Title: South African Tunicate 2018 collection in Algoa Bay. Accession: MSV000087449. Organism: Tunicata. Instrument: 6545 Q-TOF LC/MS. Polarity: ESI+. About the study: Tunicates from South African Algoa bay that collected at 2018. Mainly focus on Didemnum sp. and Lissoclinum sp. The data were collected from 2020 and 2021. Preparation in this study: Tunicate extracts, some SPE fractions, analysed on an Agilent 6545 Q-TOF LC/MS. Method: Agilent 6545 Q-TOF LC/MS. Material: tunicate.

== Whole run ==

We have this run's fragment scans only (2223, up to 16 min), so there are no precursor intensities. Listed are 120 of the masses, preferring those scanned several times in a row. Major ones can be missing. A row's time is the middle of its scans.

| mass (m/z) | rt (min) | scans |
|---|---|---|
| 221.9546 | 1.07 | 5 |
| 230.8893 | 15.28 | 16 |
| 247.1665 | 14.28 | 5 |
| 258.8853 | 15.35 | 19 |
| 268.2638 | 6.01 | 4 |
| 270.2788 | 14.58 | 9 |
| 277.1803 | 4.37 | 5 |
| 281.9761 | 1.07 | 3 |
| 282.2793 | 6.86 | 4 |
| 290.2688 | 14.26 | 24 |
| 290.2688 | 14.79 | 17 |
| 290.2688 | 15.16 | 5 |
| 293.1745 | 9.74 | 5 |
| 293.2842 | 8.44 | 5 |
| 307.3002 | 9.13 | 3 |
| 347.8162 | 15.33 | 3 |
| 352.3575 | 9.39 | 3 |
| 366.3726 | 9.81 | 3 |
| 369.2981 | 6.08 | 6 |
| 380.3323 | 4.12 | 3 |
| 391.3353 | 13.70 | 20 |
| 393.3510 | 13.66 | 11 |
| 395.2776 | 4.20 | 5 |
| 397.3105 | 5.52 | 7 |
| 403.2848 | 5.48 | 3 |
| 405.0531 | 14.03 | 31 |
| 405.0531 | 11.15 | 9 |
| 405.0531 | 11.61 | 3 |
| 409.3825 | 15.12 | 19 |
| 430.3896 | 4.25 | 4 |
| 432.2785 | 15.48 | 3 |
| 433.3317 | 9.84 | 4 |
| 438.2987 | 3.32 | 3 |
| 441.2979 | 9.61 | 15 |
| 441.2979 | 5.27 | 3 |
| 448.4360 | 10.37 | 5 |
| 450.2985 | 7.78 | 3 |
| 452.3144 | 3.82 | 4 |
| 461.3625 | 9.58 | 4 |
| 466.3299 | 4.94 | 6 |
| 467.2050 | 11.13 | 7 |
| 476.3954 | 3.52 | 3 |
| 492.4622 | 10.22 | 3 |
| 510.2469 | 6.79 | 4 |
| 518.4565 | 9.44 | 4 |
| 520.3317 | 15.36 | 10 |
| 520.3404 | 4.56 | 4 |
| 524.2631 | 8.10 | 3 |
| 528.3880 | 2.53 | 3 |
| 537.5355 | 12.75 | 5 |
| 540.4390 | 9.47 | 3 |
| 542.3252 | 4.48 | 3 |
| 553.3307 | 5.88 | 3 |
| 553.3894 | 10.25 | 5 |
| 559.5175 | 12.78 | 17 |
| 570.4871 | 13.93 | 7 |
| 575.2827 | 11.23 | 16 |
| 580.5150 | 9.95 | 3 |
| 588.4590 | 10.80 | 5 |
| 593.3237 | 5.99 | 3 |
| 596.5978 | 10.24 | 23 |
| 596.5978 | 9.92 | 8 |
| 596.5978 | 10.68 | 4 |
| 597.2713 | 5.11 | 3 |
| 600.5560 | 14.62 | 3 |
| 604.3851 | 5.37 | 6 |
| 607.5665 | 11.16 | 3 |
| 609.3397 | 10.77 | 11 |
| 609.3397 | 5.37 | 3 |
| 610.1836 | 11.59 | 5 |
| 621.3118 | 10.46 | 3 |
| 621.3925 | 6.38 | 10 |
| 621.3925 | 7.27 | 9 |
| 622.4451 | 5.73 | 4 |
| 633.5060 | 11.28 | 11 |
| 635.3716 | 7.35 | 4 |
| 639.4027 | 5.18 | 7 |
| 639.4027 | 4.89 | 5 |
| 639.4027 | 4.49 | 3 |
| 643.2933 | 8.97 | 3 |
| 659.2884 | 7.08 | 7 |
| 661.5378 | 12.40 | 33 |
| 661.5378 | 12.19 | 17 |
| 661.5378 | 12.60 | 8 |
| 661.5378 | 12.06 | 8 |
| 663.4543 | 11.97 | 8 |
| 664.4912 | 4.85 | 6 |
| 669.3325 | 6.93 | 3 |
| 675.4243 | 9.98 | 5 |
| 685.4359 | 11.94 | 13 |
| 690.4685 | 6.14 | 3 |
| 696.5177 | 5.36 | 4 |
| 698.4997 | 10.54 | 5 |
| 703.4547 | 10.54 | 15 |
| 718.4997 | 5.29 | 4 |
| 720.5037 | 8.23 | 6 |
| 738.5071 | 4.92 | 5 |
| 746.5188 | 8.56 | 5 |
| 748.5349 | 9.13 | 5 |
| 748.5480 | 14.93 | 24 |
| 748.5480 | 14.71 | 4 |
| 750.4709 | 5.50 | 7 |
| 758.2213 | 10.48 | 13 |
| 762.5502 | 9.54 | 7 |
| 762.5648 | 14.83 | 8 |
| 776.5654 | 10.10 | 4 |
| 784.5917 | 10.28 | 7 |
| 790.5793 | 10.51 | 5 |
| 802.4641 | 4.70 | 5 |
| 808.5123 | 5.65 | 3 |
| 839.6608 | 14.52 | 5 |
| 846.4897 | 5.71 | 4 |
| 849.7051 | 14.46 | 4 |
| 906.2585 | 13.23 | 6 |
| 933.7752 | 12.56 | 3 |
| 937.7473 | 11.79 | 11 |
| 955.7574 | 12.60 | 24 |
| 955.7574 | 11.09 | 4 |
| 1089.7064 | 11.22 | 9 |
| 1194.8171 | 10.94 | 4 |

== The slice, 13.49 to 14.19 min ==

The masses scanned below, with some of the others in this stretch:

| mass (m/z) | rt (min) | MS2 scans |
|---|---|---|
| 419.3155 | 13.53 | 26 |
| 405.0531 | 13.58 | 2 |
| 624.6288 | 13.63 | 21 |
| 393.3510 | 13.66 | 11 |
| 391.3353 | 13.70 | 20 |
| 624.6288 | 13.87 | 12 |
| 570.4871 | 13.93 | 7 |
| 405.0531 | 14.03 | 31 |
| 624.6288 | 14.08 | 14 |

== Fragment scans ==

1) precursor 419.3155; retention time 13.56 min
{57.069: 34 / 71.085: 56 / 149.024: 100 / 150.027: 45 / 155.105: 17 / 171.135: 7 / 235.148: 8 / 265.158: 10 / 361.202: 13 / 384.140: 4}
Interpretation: C26H43O4+; most likely C26H42O4 as [M+H]+. No structure assigned. Confidence 0.93. Class: Benzene and substituted derivatives. This scan alone may not settle the call.
Assigned peaks: m/z 57.069 C4H9+; m/z 71.085 C5H11+; m/z 149.024 C8H5O3+

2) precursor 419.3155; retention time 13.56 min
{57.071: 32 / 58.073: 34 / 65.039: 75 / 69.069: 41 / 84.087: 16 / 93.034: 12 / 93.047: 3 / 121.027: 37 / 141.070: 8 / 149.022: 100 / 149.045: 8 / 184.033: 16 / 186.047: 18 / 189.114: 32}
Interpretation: Composition C26H43O4+; not identified further. This scan alone may not settle the call.

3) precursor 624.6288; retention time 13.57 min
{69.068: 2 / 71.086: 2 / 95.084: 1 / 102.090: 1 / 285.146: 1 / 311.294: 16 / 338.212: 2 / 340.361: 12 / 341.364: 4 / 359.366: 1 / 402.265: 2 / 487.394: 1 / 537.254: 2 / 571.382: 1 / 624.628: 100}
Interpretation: Composition C40H82NO3+; not identified further. This scan alone may not settle the call.

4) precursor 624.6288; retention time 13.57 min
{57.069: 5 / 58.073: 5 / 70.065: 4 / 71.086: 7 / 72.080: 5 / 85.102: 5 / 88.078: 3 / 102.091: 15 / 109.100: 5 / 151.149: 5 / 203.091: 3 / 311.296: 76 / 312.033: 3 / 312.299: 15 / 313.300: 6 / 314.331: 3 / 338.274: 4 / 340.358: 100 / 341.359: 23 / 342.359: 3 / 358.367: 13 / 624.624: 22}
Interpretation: [M+H]+ of C40H81NO3; a weak lead is 2-[2-hydroxyethyl(octadecyl)amino]ethyl octadecanoate, CCCCCCCCCCCCCCCCCCN(CCO)CCOC(=O)CCCCCCCCCCCCCCCCC or something close to it. Confidence 0.70. Class: Fatty Acyls.
Assigned peaks: m/z 57.069 C4H9+; m/z 71.086 C5H11+; m/z 72.080 C4H10N+; m/z 85.102 C6H13+; m/z 102.091 C5H12NO+; m/z 109.100 C8H13+; m/z 311.296 C20H39O2+; m/z 340.358 C22H46NO+; m/z 358.367 C22H48NO2+; m/z 624.624 C40H82NO3+ (precursor)

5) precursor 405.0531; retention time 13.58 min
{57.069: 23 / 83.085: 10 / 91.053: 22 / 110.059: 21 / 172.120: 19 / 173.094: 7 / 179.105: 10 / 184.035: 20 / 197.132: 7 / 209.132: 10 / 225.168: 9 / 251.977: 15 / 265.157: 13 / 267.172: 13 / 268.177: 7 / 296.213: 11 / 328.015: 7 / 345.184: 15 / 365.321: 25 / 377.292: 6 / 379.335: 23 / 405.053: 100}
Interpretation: Ion formula probably C24H18ClS2+. This scan alone may not settle the call.

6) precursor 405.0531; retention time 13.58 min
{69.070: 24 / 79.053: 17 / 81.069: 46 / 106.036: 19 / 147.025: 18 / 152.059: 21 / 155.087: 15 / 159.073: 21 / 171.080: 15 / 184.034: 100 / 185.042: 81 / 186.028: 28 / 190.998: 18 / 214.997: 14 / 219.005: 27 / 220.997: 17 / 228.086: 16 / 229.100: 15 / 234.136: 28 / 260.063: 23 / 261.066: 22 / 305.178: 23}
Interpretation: Ion formula probably C24H18ClS2+. This scan alone may not settle the call.

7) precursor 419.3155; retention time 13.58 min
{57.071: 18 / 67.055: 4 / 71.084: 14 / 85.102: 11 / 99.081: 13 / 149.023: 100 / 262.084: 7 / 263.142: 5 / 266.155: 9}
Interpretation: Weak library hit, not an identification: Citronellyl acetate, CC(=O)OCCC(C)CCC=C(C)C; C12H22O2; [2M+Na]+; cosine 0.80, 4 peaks. Tentative formulas, best first: C26H43O4+ 0.62. The first would be C26H42O4 as [M+H]+. If C26H43O4+: assigned product ions: 149.023 C8H5O3+, 99.081 C6H11O+, 85.102 C6H13+, 67.055 C5H7+, 57.071 C4H9+.

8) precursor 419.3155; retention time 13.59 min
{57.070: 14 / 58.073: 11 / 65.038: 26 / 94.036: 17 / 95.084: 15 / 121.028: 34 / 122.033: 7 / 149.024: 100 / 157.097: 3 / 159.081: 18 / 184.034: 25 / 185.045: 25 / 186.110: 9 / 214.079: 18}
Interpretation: C26H43O4+; most likely C26H42O4 as [M+H]+. No structure assigned. Confidence 0.88. Class: Benzene and substituted derivatives.
Assigned peaks: m/z 57.070 C4H9+; m/z 65.038 C5H5+; m/z 121.028 C7H5O2+; m/z 149.024 C8H5O3+; m/z 159.081 C11H11O+

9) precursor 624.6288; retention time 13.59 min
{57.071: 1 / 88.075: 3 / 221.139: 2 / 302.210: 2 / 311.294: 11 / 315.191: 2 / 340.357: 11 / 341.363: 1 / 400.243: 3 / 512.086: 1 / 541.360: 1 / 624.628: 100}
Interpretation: [M+H]+ of C40H81NO3; a weak lead is 2-[2-hydroxyethyl(octadecyl)amino]ethyl octadecanoate, CCCCCCCCCCCCCCCCCCN(CCO)CCOC(=O)CCCCCCCCCCCCCCCCC or something close to it. Confidence 0.66. Class: Fatty Acyls.
Assigned peaks: m/z 57.071 C4H9+; m/z 88.075 C4H10NO+; m/z 311.294 C20H39O2+; m/z 340.357 C22H46NO+; m/z 624.628 C40H82NO3+ (precursor)

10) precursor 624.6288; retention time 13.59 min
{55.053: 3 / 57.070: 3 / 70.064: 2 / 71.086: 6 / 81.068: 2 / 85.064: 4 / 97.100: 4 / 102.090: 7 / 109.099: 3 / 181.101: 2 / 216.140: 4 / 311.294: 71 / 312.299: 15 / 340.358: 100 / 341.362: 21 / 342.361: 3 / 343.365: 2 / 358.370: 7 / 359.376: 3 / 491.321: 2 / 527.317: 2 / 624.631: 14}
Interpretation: [M+H]+ of C40H81NO3; a weak lead is 2-[2-hydroxyethyl(octadecyl)amino]ethyl octadecanoate, CCCCCCCCCCCCCCCCCCN(CCO)CCOC(=O)CCCCCCCCCCCCCCCCC or something close to it. Confidence 0.69. Class: Fatty Acyls.
Assigned peaks: m/z 71.086 C5H11+; m/z 97.100 C7H13+; m/z 311.294 C20H39O2+; m/z 340.358 C22H46NO+; m/z 624.631 C40H82NO3+ (precursor)

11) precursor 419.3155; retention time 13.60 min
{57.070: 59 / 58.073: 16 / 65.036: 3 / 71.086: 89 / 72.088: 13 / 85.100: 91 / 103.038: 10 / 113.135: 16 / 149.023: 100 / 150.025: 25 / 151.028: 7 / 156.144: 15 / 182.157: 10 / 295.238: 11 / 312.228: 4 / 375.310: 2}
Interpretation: Tentative formulas, best first: C26H43O4+ 0.76. The first would be C26H42O4 as [M+H]+. If C26H43O4+: fragment formulas: 149.023 C8H5O3+, 103.038 C4H7O3+, 85.100 C6H13+, 71.086 C5H11+, 57.070 C4H9+.

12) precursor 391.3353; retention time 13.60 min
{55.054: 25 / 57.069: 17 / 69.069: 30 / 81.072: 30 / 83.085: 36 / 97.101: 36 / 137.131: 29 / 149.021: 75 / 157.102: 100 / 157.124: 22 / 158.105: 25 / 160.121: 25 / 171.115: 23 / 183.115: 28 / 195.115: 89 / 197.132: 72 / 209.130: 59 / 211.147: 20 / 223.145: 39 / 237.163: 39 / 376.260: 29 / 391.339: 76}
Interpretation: Fragments with one fitting formula: 157.102 C12H13+, 97.101 C7H13+, 83.085 C6H11+, 57.069 C4H9+, 55.054 C4H7+.

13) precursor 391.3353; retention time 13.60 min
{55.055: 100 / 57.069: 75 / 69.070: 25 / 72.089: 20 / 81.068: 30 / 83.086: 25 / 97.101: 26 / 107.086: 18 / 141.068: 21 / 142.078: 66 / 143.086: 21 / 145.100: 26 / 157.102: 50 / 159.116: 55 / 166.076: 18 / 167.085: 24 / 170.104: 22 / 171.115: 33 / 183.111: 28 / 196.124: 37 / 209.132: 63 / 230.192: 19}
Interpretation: Fragments with one fitting formula: 159.116 C12H15+, 157.102 C12H13+, 143.086 C11H11+, 107.086 C8H11+, 97.101 C7H13+, 83.086 C6H11+, 69.070 C5H9+, 55.055 C4H7+.

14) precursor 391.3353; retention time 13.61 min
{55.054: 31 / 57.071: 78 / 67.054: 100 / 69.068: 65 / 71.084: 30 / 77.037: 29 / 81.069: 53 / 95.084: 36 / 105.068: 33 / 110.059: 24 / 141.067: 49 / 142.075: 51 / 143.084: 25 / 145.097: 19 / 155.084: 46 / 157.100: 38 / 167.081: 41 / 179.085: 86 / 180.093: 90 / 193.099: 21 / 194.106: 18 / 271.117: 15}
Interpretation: Ion formula probably C29H43+.

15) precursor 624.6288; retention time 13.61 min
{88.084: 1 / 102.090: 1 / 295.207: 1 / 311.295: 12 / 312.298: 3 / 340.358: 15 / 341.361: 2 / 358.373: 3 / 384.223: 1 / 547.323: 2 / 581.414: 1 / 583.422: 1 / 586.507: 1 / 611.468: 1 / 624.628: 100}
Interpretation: Ion formula probably C40H82NO3+. This scan alone may not settle the call. Confidence 0.89.
Assigned peaks: m/z 311.295 C20H39O2+; m/z 340.358 C22H46NO+; m/z 624.628 C40H82NO3+ (precursor)

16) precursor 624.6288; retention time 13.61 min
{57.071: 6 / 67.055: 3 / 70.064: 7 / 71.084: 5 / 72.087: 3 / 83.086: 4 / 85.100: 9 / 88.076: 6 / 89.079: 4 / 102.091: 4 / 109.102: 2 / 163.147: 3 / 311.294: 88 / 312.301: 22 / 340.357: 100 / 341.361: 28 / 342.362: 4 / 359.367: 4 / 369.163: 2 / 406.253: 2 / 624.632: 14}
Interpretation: Likely 2-[2-hydroxyethyl(octadecyl)amino]ethyl octadecanoate, CCCCCCCCCCCCCCCCCCN(CCO)CCOC(=O)CCCCCCCCCCCCCCCCC or a close isomer (C40H81NO3, [M+H]+). Confidence 0.70. Class: Fatty Acyls.
Assigned peaks: m/z 70.064 C4H8N+; m/z 85.100 C6H13+; m/z 88.076 C4H10NO+; m/z 102.091 C5H12NO+; m/z 311.294 C20H39O2+; m/z 340.357 C22H46NO+; m/z 624.632 C40H82NO3+ (precursor)

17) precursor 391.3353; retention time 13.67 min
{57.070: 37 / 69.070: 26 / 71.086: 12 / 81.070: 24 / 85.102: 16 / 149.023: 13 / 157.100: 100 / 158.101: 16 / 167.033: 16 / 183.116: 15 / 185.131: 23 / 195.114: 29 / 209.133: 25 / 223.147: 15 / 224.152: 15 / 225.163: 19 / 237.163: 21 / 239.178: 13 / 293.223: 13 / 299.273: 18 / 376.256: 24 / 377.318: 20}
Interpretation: Fragments with one fitting formula: 85.102 C6H13+, 81.070 C6H9+, 71.086 C5H11+, 69.070 C5H9+, 57.070 C4H9+.

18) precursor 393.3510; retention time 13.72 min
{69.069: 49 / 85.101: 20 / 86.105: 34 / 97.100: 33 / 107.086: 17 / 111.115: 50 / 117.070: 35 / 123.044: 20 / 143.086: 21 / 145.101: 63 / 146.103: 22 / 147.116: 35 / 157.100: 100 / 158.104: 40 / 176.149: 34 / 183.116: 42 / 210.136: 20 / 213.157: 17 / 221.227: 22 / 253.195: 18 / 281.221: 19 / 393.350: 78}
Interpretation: Ion formula probably C29H45+. This scan alone may not settle the call.

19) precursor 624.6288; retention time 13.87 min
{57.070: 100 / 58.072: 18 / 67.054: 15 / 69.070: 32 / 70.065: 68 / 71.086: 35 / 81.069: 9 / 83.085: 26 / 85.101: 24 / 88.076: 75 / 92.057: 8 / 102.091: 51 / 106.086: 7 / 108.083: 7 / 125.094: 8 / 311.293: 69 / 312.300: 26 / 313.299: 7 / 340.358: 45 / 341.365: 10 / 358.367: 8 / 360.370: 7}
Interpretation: Composition C40H82NO3+; not identified further. Confidence 0.99. Class: Fatty Acyls.
Candidates for C40H81NO3 [M+H]+, with the chance of each: 2-[2-hydroxyethyl(octadecyl)amino]ethyl octadecanoate, CCCCCCCCCCCCCCCCCCN(CCO)CCOC(=O)CCCCCCCCCCCCCCCCC (48%); something else (52%)
Assigned peaks: m/z 57.070 C4H9+; m/z 67.054 C5H7+; m/z 69.070 C5H9+; m/z 70.065 C4H8N+; m/z 71.086 C5H11+; m/z 83.085 C6H11+; m/z 85.101 C6H13+; m/z 88.076 C4H10NO+; m/z 102.091 C5H12NO+; m/z 106.086 C4H12NO2+; m/z 311.293 C20H39O2+; m/z 340.358 C22H46NO+; m/z 358.367 C22H48NO2+

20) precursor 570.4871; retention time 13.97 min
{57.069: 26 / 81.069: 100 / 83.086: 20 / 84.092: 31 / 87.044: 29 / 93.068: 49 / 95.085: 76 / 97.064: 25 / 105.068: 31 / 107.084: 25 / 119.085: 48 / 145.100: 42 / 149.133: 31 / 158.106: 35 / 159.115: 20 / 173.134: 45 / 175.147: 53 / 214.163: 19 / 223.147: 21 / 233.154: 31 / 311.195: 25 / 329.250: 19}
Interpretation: Fragments with one fitting formula: 149.133 C11H17+, 145.100 C11H13+, 119.085 C9H11+, 95.085 C7H11+, 87.044 C4H7O2+, 83.086 C6H11+, 81.069 C6H9+, 57.069 C4H9+.

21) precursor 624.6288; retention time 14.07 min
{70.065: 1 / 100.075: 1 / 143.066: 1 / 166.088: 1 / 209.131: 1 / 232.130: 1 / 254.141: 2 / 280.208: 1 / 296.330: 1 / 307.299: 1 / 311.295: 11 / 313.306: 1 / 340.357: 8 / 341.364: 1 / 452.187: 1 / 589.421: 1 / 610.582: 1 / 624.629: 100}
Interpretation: Composition C40H82NO3+; not identified further. Confidence 0.99. Class: Fatty Acyls.
Candidates for C40H81NO3 [M+H]+, with the chance of each: 2-[2-hydroxyethyl(octadecyl)amino]ethyl octadecanoate, CCCCCCCCCCCCCCCCCCN(CCO)CCOC(=O)CCCCCCCCCCCCCCCCC (11%); something else (89%)
Assigned peaks: m/z 70.065 C4H8N+; m/z 100.075 C5H10NO+; m/z 296.330 C20H42N+; m/z 307.299 C21H39O+; m/z 311.295 C20H39O2+; m/z 340.357 C22H46NO+; m/z 624.629 C40H82NO3+ (precursor)

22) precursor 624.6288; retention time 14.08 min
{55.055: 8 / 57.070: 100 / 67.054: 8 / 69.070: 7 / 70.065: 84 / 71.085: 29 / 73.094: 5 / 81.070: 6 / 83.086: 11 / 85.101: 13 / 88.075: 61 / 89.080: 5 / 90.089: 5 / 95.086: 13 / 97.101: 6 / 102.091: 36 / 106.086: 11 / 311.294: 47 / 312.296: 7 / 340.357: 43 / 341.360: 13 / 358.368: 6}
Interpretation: Composition C40H82NO3+; not identified further. Confidence 0.99. Class: Fatty Acyls.
Candidates for C40H81NO3 [M+H]+, with the chance of each: 2-[2-hydroxyethyl(octadecyl)amino]ethyl octadecanoate, CCCCCCCCCCCCCCCCCCN(CCO)CCOC(=O)CCCCCCCCCCCCCCCCC (48%); something else (52%)
Assigned peaks: m/z 55.055 C4H7+; m/z 57.070 C4H9+; m/z 67.054 C5H7+; m/z 69.070 C5H9+; m/z 70.065 C4H8N+; m/z 71.085 C5H11+; m/z 81.070 C6H9+; m/z 83.086 C6H11+; m/z 85.101 C6H13+; m/z 88.075 C4H10NO+; m/z 95.086 C7H11+; m/z 97.101 C7H13+; m/z 102.091 C5H12NO+; m/z 106.086 C4H12NO2+; m/z 311.294 C20H39O2+; m/z 340.357 C22H46NO+; m/z 358.368 C22H48NO2+

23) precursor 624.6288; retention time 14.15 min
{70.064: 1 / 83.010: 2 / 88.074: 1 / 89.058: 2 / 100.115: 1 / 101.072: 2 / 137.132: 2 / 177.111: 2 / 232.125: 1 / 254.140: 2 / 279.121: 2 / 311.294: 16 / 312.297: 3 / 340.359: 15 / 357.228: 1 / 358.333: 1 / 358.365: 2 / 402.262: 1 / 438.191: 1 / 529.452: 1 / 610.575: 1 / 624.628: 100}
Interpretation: Composition C40H82NO3+; not identified further. Confidence 0.94. Class: Fatty Acyls.
Assigned peaks: m/z 70.064 C4H8N+; m/z 137.132 C10H17+; m/z 311.294 C20H39O2+; m/z 340.359 C22H46NO+; m/z 358.333 C21H44NO3+; m/z 624.628 C40H82NO3+ (precursor)

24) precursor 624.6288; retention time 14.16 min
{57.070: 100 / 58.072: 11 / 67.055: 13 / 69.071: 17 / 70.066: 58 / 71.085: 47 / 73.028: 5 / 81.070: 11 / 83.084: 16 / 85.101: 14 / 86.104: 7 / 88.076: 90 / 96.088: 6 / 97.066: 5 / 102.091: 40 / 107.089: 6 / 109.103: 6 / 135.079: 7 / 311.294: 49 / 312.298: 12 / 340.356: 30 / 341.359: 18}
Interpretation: Composition C40H82NO3+; not identified further. Confidence 0.99. Class: Fatty Acyls.
Candidates for C40H81NO3 [M+H]+, with the chance of each: 2-[2-hydroxyethyl(octadecyl)amino]ethyl octadecanoate, CCCCCCCCCCCCCCCCCCN(CCO)CCOC(=O)CCCCCCCCCCCCCCCCC (48%); something else (52%)
Assigned peaks: m/z 57.070 C4H9+; m/z 67.055 C5H7+; m/z 69.071 C5H9+; m/z 70.066 C4H8N+; m/z 71.085 C5H11+; m/z 73.028 C3H5O2+; m/z 81.070 C6H9+; m/z 83.084 C6H11+; m/z 85.101 C6H13+; m/z 88.076 C4H10NO+; m/z 97.066 C6H9O+; m/z 102.091 C5H12NO+; m/z 311.294 C20H39O2+; m/z 340.356 C22H46NO+

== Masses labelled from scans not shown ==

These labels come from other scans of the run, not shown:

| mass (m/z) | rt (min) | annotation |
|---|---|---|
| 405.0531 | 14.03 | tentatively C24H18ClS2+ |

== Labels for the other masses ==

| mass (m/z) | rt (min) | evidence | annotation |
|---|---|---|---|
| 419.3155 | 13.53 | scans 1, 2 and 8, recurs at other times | probably C26H42O4 [M+H]+ (perhaps background, or a peak's tail) |
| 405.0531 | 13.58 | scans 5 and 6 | tentatively C24H18ClS2+ |
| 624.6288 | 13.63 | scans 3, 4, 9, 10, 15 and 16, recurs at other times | likely 2-[2-hydroxyethyl(octadecyl)amino]ethyl octadecanoate or an isomer, C40H81NO3 [M+H]+, usually a lab contaminant (perhaps background, or a peak's tail) |
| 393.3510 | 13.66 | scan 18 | tentatively C29H45+ |
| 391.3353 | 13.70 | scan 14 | tentatively C29H43+ |
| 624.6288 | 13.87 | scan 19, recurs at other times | C40H82NO3+ (perhaps background, or a peak's tail) |
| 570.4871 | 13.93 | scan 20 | not assigned |
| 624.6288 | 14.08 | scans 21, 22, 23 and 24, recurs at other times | C40H82NO3+ (perhaps background, or a peak's tail) |